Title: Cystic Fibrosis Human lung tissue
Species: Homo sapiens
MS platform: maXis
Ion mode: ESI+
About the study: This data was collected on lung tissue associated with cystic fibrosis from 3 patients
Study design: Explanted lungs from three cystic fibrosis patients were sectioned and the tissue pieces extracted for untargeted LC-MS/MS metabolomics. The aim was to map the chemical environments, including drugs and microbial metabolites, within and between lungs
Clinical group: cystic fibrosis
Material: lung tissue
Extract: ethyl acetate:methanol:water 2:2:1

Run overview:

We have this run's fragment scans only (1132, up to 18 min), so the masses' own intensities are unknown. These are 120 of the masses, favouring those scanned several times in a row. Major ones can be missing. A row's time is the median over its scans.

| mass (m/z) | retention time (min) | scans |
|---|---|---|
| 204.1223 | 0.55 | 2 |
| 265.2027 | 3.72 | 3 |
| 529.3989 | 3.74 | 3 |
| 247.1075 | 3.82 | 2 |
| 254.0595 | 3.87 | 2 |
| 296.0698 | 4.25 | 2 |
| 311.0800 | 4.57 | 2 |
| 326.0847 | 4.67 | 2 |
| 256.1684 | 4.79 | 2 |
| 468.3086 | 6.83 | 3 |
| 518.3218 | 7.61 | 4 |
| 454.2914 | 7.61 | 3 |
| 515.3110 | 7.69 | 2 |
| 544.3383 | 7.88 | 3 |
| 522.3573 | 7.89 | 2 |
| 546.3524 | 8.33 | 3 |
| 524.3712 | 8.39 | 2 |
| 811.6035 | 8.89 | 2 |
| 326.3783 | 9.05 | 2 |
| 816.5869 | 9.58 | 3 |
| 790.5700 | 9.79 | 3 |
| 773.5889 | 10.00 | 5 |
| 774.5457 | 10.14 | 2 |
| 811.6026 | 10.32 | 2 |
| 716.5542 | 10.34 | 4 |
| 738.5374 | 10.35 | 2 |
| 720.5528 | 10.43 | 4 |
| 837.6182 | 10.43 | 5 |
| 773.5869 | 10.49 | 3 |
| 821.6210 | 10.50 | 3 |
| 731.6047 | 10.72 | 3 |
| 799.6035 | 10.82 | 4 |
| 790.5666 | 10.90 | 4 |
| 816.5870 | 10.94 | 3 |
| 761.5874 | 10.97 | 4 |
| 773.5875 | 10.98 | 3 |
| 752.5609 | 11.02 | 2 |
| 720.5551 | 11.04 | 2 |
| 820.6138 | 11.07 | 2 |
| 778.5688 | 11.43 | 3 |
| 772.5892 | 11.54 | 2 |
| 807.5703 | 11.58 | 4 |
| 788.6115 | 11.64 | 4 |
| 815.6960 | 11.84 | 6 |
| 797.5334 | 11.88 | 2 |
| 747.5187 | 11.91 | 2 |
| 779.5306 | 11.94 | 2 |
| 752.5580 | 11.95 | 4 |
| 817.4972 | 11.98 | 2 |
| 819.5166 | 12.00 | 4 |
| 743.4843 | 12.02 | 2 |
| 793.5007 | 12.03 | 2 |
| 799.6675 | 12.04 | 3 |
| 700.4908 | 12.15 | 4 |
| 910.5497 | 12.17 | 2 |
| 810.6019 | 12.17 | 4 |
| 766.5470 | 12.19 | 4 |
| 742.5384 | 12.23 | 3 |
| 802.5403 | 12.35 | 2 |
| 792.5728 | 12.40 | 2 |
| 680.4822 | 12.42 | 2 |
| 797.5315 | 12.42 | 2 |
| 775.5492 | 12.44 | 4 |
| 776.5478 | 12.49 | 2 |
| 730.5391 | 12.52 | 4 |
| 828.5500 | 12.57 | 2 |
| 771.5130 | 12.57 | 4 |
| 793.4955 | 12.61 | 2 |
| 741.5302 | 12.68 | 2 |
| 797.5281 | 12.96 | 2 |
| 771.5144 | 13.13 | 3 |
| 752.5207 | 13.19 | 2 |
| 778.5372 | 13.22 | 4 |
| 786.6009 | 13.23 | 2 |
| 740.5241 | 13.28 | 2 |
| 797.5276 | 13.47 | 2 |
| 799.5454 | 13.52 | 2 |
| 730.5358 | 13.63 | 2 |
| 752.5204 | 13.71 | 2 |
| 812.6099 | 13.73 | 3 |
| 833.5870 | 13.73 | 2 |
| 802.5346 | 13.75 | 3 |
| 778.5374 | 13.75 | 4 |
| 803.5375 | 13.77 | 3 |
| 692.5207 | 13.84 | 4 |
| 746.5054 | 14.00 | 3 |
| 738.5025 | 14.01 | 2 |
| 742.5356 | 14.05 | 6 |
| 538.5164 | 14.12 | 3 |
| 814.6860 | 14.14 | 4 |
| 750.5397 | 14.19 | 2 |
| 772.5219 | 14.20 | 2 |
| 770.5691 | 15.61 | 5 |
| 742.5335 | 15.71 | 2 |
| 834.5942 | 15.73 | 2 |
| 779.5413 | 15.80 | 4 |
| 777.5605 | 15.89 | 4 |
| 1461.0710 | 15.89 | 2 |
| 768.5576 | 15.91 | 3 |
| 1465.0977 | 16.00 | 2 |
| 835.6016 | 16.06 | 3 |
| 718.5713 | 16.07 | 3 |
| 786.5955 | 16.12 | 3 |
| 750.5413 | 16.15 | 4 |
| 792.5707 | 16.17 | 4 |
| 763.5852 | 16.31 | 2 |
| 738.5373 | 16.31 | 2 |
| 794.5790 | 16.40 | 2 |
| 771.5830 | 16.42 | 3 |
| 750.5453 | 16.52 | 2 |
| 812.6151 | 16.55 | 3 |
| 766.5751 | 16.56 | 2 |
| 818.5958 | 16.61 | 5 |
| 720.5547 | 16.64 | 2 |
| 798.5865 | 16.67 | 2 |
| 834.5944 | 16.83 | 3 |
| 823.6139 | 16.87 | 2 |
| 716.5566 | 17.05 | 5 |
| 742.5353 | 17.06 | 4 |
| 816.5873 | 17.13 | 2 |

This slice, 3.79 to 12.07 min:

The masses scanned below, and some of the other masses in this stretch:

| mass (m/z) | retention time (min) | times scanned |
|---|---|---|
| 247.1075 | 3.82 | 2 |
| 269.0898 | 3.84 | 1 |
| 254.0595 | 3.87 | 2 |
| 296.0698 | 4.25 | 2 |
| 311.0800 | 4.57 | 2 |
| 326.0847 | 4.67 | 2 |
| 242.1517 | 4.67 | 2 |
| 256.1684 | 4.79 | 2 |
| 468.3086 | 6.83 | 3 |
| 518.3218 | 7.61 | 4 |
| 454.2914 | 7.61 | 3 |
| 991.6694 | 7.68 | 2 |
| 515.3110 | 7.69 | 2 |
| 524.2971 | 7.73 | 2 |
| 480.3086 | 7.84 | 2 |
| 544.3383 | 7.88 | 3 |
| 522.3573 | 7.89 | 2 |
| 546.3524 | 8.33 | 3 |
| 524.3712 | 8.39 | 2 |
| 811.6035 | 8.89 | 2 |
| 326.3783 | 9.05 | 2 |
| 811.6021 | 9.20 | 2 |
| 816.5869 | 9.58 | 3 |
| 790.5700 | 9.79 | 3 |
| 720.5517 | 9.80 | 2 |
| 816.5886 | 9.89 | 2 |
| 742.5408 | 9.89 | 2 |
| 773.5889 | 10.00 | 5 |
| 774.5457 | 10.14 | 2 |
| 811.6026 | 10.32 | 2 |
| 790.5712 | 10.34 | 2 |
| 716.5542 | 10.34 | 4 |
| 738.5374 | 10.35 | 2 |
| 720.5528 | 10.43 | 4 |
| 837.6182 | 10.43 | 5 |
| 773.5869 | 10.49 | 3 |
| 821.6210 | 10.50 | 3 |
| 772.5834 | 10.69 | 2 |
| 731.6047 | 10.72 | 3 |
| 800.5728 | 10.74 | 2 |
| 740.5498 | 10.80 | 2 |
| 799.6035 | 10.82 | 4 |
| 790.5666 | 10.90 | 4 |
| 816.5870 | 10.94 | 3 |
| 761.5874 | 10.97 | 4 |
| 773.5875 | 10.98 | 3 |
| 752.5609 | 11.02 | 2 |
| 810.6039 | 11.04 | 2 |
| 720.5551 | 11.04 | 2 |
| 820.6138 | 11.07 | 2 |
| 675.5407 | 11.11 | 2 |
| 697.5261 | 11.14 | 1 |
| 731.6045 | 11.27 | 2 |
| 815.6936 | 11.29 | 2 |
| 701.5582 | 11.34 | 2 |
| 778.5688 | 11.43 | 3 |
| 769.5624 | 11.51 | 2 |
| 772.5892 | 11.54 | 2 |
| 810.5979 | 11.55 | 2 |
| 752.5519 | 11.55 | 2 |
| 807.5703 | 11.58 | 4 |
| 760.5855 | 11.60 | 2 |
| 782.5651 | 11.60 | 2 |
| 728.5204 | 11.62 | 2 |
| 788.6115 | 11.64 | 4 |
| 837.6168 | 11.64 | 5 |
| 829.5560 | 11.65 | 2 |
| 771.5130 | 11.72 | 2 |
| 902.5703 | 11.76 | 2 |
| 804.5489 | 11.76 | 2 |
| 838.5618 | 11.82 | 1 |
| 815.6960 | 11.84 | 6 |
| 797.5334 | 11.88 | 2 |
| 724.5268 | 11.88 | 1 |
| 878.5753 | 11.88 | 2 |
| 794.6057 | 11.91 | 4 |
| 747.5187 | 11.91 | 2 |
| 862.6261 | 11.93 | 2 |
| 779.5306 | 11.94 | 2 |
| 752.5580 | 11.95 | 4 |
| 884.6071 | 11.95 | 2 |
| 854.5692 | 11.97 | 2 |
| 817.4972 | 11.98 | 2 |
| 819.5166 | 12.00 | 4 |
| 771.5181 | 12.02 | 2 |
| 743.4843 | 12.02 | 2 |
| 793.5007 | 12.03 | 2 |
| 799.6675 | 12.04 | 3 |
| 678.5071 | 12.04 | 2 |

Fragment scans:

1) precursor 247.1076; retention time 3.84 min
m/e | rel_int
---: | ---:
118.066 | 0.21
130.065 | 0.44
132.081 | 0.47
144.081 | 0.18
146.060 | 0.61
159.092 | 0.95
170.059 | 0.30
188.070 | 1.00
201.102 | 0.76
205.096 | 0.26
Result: Putatively N-Acetyltryptophan (C13H14N2O3, [M+H]+): CC(=O)NC(Cc1c[nH]c2ccccc12)C(=O)O. Compound class: Carboxylic acids and derivatives.
Fragment ions:
  205.096 = C11H13N2O2+ (loss of C2H2O)
  201.102 = C12H13N2O+ (loss of CH2O2)
  188.070 = C11H10NO2+ (loss of C2H5NO)
  170.059 = C11H8NO+ (loss of C2H7NO2)
  159.092 = C10H11N2+ tryptophan immonium
  146.060 = C9H8NO+
  144.081 = C10H10N+
  132.081 = C9H10N+
  130.065 = C9H8N+ indolylmethyl (quinolinium)
  118.066 = C8H8N+

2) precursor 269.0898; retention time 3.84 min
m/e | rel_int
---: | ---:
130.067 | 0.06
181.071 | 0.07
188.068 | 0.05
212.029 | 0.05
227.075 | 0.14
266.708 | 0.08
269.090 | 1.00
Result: Comes out with scan 1, and together they fit one molecule, C13H14N2O3, as [M+H]+ there and [M+Na]+ here. The ion is then C13H14N2NaO3+.

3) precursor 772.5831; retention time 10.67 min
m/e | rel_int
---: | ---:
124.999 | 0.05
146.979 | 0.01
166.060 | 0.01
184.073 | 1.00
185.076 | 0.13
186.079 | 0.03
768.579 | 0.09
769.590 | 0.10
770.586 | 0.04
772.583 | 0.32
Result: The ion is best explained as C43H83NO8P+.

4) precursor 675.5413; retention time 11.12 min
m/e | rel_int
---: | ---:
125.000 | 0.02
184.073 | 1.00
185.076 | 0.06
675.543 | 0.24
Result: Likely formula C37H75N2O6P ([M+H]+, ion C37H76N2O6P+). (p = 0.96)

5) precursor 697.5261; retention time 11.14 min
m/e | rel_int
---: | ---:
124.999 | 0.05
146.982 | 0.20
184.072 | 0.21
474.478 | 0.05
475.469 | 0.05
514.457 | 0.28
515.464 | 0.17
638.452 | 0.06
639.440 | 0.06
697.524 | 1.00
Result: Likely formula C37H75N2O6P ([M+Na]+, ion C37H75N2NaO6P+). (p = 0.94).
Fragment ions:
  697.524 = precursor
  638.452 = C34H66NNaO6P+ (loss of C3H9N)
  514.457 = C32H61NNaO2+

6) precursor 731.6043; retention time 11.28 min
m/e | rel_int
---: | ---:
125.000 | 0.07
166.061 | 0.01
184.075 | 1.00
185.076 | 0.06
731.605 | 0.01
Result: Ion formula C41H84N2O6P+; adduct and structure open. (p = 1.00) Likely class: Sphingolipids.

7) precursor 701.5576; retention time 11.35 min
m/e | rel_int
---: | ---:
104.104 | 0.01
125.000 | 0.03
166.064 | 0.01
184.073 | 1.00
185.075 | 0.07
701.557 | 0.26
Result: Fragments are those of a sphingomyelin. Mass fits SM 34:2;O2, C39H77N2O6P, as [M+H]+.

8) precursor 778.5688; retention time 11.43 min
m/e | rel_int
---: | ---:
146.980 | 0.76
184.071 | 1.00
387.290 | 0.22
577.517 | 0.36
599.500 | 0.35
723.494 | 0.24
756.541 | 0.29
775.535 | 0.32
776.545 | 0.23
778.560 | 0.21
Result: Best ion formula, uncertain: C43H82NNaO7P+. A better scan would help confirm this.

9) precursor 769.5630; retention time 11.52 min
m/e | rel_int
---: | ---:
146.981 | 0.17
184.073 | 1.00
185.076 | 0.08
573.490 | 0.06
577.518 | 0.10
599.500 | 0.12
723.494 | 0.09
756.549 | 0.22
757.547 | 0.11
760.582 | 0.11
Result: A weak lead: SM 36:1;O2, C41H83N2O6P, [M+K]+. This ion alone may not settle the call. (p = 0.62)

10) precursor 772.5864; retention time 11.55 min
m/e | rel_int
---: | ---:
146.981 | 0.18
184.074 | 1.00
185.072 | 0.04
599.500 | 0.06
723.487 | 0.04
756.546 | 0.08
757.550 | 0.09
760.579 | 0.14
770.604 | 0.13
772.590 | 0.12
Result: Best ion formula, uncertain: C43H83NO8P+. A better scan would help confirm this. (p = 0.72)

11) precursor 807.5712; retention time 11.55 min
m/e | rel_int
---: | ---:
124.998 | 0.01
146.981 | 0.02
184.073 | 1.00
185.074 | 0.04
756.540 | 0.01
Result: Probably PC 38:6, C46H80NO8P, as [M+H]+. The selected precursor is its M+1 isotope peak. (p = 0.86)

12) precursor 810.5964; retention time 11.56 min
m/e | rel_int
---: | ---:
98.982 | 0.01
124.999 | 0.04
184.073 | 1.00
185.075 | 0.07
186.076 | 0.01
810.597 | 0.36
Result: [M+H]+ of PC 38:4, C46H84NO8P (rule-based lipid annotation). Only the total of carbons and double bonds is known.

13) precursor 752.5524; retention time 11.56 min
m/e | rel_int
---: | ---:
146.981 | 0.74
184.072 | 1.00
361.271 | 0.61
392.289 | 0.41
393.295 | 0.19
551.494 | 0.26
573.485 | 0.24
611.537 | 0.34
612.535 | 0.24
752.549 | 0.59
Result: Candidate ion formulas, none certain: C41H80NNaO7P+, score 0.15.

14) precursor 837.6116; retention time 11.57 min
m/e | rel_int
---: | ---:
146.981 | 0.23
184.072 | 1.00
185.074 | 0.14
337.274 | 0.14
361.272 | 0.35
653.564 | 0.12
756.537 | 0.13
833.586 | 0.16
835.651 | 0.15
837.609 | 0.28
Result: Best ion formula, uncertain: C47H86N2O8P+.
Fragment ions:
  837.609 = precursor
  756.537 = C41H77N2O8P+•
  653.564 = C40H78O4P+
  361.272 = C23H37O3+
  337.274 = C21H37O3+

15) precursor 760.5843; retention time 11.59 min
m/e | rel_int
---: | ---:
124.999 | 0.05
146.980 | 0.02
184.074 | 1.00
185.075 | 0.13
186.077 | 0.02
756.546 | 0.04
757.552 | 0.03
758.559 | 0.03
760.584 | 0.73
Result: Likely formula C42H82NO8P ([M+H]+, ion C42H83NO8P+). (p = 0.98) Likely class: Glycerophospholipids.

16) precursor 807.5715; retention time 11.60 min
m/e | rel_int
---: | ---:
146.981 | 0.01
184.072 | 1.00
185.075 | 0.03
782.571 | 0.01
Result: Probably PC 38:6, C46H80NO8P, as [M+H]+. The selected precursor is its M+1 isotope peak. (p = 0.77)

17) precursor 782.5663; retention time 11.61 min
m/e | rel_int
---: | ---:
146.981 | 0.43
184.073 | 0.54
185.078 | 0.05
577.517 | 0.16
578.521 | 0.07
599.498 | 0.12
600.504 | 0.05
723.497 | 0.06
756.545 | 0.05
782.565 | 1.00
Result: Ion formula C42H82NNaO8P+; adduct and structure open. (p = 1.00). Likely class: Glycerophospholipids.
Fragment ions:
  599.498 = C37H68NaO4+

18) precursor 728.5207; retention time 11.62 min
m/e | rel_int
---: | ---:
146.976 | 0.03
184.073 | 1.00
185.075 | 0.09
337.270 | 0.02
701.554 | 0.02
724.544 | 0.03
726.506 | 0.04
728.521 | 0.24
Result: Likely formula C40H74NO8P ([M+H]+, ion C40H75NO8P+). (p = 0.90) Likely class: Glycerophospholipids.

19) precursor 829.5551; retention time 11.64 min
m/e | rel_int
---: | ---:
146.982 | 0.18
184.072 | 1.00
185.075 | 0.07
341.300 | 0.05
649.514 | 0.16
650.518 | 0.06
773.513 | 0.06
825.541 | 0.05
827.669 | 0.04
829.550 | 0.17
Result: Probably PC 40:9, C48H78NO8P, as [M+H]+. The selected precursor is its M+1 isotope peak. (p = 0.86)

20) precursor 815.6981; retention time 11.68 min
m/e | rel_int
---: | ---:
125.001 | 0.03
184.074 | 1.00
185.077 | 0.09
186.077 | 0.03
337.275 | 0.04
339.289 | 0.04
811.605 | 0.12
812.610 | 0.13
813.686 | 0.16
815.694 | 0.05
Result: Likely formula C47H95N2O6P ([M+H]+, ion C47H96N2O6P+). A better scan would help confirm this. (p = 0.84).
Fragment ions:
  815.694 = precursor
  339.289 = C21H39O3+

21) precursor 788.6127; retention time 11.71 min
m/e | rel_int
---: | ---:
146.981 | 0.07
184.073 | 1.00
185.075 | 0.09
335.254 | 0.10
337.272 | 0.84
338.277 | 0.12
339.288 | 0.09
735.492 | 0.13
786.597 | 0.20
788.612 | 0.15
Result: Best ion formula, uncertain: C44H87NO8P+. (p = 0.65). Likely class: Glycerophospholipids.
Fragment ions:
  788.612 = precursor
  339.288 = C21H39O3+
  337.272 = C21H37O3+

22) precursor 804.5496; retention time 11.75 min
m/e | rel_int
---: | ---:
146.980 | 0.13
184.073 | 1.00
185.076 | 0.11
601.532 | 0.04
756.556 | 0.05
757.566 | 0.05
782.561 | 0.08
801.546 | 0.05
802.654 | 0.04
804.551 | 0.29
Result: Likely formula C46H78NO8P ([M+H]+, ion C46H79NO8P+). A better scan would help confirm this. (p = 0.82)

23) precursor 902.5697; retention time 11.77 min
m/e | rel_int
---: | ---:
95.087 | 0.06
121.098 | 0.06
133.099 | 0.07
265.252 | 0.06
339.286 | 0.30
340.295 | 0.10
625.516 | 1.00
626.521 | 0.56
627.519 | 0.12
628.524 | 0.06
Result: Likely formula C47H81O13P ([M+NH4]+, ion C47H85NO13P+). (p = 0.95). Likely class: Glycerophospholipids.
Fragment ions:
  265.252 = C18H33O+

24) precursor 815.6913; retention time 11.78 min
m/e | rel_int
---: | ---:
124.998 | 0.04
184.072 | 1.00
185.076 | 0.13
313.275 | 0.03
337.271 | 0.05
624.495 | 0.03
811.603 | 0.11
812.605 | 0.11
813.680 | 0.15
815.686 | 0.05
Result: A weak lead: SM 42:2;O2, C47H93N2O6P, [M+H]+. The selected precursor is its M+2 isotope peak. (p = 0.67)

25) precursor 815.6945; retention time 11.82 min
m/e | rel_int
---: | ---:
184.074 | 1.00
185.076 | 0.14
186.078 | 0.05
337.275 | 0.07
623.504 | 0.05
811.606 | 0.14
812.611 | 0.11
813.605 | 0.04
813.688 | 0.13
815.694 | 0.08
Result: Best ion formula, uncertain: C47H96N2O6P+. A better scan would help confirm this.

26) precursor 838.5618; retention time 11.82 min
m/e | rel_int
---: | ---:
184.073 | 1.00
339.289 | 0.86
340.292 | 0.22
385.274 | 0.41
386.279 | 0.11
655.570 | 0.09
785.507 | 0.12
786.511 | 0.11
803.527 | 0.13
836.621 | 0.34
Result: Ion formula C46H81NO10P+; adduct and structure open. (p = 0.95). Likely class: Glycerophospholipids.
Fragment ions:
  785.507 = C46H74O8P+ (loss of 2 H2O + NH3)
  385.274 = C25H37O3+
  339.289 = C21H39O3+

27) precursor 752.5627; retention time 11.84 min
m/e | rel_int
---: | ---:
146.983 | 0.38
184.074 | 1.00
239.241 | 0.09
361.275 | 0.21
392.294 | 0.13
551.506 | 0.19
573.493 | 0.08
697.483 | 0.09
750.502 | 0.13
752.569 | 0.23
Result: Ion formula C43H79NO7P+; adduct and structure open. (p = 0.93). Likely class: Glycerophospholipids.
Fragment ions:
  551.506 = C38H65NO+•
  392.294 = C27H38NO+
  361.275 = C26H35N+•

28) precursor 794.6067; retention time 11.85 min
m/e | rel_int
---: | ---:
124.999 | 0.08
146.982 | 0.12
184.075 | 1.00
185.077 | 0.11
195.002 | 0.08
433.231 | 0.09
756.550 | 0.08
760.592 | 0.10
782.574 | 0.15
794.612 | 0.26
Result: Probably PC O-38:5, C46H84NO7P, as [M+H]+. (p = 0.85).
Fragment ions:
  794.612 = precursor
  433.231 = C21H38O7P+

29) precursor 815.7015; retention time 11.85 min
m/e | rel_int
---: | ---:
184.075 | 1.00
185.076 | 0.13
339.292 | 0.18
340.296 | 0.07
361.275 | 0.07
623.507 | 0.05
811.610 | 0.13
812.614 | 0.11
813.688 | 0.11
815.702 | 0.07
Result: Probably SM 42:1;O2, C47H95N2O6P, as [M+H]+. (p = 0.84).
Fragment ions:
  815.702 = precursor
  623.507 = C33H72N2O6P+

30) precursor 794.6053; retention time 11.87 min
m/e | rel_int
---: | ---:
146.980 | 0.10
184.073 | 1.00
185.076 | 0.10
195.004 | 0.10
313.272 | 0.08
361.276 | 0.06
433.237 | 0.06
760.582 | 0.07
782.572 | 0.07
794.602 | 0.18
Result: Likely formula C46H84NO7P ([M+H]+, ion C46H85NO7P+). (p = 0.97). Likely class: Glycerophospholipids.
Fragment ions:
  794.602 = precursor
  313.272 = C19H37O3+
  195.004 = C5H8O6P+

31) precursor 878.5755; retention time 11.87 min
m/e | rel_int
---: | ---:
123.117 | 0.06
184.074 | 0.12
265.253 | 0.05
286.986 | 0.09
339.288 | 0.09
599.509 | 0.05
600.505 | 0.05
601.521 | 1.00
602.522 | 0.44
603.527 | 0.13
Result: Ion formula C45H85NO13P+; adduct and structure open. (p = 0.97). Likely class: Glycerophospholipids.
Fragment ions:
  601.521 = C42H67NO+•
  339.288 = C21H39O3+
  265.253 = C18H33O+
  123.117 = C9H15+

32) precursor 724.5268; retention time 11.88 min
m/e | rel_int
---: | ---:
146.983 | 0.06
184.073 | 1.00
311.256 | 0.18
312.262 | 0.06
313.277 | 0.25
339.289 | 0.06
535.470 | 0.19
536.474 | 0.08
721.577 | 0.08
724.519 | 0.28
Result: Best ion formula, uncertain: C41H75NO7P+.
Fragment ions:
  724.519 = precursor
  535.470 = C34H63O4+
  339.289 = C21H39O3+
  313.277 = C22H35N+•
  311.256 = C19H35O3+

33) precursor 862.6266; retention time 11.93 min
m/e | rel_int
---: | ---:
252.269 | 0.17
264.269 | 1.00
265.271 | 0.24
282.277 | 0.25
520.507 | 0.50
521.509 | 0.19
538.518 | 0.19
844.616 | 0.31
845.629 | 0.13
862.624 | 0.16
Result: C46H87NO13, [M+H]+: Hex2Cer 18:1;O2/16:0 or an isomer (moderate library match). Double-bond positions are not determined. Class: dihexosylceramide.
Fragment ions:
  862.624 = precursor
  844.616 = C46H86NO12+ (loss of H2O)
  538.518 = C34H68NO3+
  520.507 = C34H66NO2+
  282.277 = C18H36NO+
  264.269 = C18H34N+
  252.269 = C17H34N+

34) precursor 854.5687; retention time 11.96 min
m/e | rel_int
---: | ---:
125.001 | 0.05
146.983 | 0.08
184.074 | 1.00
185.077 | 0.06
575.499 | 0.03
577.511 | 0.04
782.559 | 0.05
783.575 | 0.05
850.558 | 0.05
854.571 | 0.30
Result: [M+H]+ of PC 42:10, C50H80NO8P. (p = 0.92)

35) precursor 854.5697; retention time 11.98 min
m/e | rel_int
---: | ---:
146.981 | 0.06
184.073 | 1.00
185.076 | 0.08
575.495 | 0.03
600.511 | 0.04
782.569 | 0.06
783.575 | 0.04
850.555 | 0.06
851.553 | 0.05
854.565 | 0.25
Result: Probably PC 42:10, C50H80NO8P, as [M+H]+. A better scan would help confirm this. (p = 0.89)

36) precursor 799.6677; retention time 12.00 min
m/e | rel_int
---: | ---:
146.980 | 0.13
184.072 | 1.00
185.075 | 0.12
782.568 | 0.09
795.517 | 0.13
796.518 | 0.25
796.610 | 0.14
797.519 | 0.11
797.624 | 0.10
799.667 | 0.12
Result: [M+H]+ of SM 41:2;O2, C46H91N2O6P. (p = 0.92)

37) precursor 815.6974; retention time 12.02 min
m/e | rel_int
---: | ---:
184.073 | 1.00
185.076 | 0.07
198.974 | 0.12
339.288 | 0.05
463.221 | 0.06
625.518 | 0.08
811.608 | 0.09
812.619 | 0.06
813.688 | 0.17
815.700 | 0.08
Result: Best ion formula, uncertain: C47H96N2O6P+. (p = 0.58).
Fragment ions:
  815.700 = precursor
  339.288 = C21H39O3+

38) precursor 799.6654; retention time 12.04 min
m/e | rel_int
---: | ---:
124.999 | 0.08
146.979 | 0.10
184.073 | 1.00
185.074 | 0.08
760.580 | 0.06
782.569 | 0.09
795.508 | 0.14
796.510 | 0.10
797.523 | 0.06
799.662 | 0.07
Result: Probably SM 41:2;O2, C46H91N2O6P, as [M+H]+. (p = 0.88)

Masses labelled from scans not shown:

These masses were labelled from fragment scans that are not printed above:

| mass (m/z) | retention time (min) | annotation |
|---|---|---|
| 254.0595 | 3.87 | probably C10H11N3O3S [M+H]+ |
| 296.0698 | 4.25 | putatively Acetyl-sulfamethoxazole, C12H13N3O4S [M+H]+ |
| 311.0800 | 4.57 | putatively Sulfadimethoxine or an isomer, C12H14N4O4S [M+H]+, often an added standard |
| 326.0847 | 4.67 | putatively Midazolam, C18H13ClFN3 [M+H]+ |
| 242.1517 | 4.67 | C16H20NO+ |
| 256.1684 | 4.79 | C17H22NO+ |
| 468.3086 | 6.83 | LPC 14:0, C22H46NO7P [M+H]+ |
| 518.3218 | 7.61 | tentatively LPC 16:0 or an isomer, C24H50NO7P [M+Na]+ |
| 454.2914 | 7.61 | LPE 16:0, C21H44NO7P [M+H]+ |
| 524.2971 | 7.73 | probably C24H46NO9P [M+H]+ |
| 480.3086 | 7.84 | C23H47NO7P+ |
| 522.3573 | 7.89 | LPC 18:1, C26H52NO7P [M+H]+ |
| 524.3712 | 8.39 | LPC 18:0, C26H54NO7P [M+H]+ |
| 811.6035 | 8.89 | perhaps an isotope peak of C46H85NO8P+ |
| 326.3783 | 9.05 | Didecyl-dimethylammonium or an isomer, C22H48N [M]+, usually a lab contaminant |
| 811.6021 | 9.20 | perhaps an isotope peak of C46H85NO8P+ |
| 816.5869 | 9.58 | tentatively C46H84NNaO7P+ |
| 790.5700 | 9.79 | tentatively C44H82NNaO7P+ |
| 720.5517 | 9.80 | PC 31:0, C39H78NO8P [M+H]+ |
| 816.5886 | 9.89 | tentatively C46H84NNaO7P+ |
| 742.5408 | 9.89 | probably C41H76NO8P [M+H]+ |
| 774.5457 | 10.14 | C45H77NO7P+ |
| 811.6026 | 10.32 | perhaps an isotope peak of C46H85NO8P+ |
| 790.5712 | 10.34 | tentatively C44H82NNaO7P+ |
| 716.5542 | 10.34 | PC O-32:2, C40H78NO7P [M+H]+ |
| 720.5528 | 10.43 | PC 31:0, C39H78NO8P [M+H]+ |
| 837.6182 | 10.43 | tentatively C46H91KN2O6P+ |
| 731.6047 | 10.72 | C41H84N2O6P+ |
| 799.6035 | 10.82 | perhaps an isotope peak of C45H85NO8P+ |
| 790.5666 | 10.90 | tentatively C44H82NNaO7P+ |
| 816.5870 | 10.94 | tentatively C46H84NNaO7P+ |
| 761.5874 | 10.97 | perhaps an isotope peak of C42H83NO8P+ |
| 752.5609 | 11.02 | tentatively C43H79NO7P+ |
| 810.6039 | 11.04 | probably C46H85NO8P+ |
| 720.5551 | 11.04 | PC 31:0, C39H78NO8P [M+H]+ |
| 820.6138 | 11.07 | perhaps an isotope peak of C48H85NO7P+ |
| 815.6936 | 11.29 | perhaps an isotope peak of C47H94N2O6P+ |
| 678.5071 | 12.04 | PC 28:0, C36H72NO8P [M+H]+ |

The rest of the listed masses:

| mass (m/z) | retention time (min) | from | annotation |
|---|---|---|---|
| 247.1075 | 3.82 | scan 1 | putatively N-Acetyltryptophan, C13H14N2O3 [M+H]+ |
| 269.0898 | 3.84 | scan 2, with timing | probably [M+Na]+ of the molecule that gives 247.1075 (putatively N-Acetyltryptophan) |
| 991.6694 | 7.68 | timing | probably [2M+H]+ of the molecule that gives 518.3218 (tentatively LPC 16:0 or an isomer) |
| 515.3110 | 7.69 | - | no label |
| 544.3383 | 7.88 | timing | probably [M+Na]+ of the molecule that gives 522.3573 (LPC 18:1) |
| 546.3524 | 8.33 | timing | probably [M+Na]+ of the molecule that gives 524.3712 (LPC 18:0) |
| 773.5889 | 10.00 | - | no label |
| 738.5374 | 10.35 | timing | probably [M+Na]+ of the molecule that gives 716.5542 (PC O-32:2) |
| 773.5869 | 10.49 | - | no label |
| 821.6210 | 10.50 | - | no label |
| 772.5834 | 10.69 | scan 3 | C43H83NO8P+ |
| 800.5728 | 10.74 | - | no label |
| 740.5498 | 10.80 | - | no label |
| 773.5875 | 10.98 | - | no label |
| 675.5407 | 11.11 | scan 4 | probably C37H75N2O6P [M+H]+ |
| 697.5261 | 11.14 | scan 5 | probably C37H75N2O6P [M+Na]+ |
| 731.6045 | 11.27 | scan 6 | C41H84N2O6P+ |
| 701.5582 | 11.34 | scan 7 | SM 34:2;O2, C39H77N2O6P [M+H]+ |
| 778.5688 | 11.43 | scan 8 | tentatively C43H82NNaO7P+ |
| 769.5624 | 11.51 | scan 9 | tentatively SM 36:1;O2, C41H83N2O6P [M+K]+ |
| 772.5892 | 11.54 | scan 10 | tentatively C43H83NO8P+ |
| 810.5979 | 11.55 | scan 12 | PC 38:4, C46H84NO8P [M+H]+ |
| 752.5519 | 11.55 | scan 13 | no label |
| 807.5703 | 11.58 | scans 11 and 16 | perhaps an isotope peak of C46H81NO8P+ |
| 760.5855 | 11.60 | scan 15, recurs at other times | probably C42H82NO8P [M+H]+ (perhaps background, or a peak's tail) |
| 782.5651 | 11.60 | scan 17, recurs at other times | C42H82NNaO8P+ (perhaps background, or a peak's tail) |
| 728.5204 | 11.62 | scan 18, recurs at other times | probably C40H74NO8P [M+H]+ (perhaps background, or a peak's tail) |
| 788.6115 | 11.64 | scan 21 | tentatively C44H87NO8P+ |
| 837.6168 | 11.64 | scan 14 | tentatively C47H86N2O8P+ |
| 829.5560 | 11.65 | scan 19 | perhaps an isotope peak of C48H79NO8P+ |
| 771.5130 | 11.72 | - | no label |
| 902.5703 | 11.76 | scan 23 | probably C47H81O13P [M+NH4]+ |
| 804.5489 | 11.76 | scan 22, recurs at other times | probably C46H78NO8P [M+H]+ (perhaps background, or a peak's tail) |
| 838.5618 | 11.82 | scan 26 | C46H81NO10P+ |
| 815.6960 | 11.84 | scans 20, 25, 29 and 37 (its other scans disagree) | likely SM 42:1;O2, C47H95N2O6P [M+H]+ |
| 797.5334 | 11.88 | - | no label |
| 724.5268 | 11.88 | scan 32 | tentatively C41H75NO7P+ |
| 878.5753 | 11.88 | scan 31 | C45H85NO13P+ |
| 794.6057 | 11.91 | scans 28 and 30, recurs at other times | likely PC O-38:5, C46H84NO7P [M+H]+ (perhaps background, or a peak's tail) |
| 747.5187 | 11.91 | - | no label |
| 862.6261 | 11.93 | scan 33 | tentatively Hex2Cer 18:1;O2/16:0 or an isomer, C46H87NO13 [M+H]+ |
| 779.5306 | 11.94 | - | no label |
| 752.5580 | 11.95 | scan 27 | C43H79NO7P+ |
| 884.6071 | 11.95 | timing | probably [M+Na]+ of the molecule that gives 862.6261 (tentatively Hex2Cer 18:1;O2/16:0 or an isomer) |
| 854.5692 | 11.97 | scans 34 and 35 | PC 42:10, C50H80NO8P [M+H]+ |
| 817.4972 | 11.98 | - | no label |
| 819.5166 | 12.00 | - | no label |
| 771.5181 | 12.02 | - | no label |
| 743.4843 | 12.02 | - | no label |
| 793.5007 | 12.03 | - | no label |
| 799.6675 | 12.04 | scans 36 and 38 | SM 41:2;O2, C46H91N2O6P [M+H]+ |

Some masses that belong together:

- At 3.82 min, 2 masses probably come from one molecule, putatively N-Acetyltryptophan (C13H14N2O3): 247.1075 [M+H]+ and 269.0898 [M+Na]+.
- At 7.61 min, 2 masses probably come from one molecule, tentatively LPC 16:0 or an isomer (C24H50NO7P): 518.3218 [M+Na]+ and 991.6694 [2M+H]+.
- At 7.89 min, 2 masses probably come from one molecule, LPC 18:1 (C26H52NO7P): 522.3573 [M+H]+ and 544.3383 [M+Na]+.
- At 8.39 min, 2 masses probably come from one molecule, LPC 18:0 (C26H54NO7P): 524.3712 [M+H]+ and 546.3524 [M+Na]+.
- At 10.34 min, 2 masses probably come from one molecule, PC O-32:2 (C40H78NO7P): 716.5542 [M+H]+ and 738.5374 [M+Na]+.
- At 11.93 min, 2 masses probably come from one molecule, tentatively Hex2Cer 18:1;O2/16:0 or an isomer (C46H87NO13): 862.6261 [M+H]+ and 884.6071 [M+Na]+.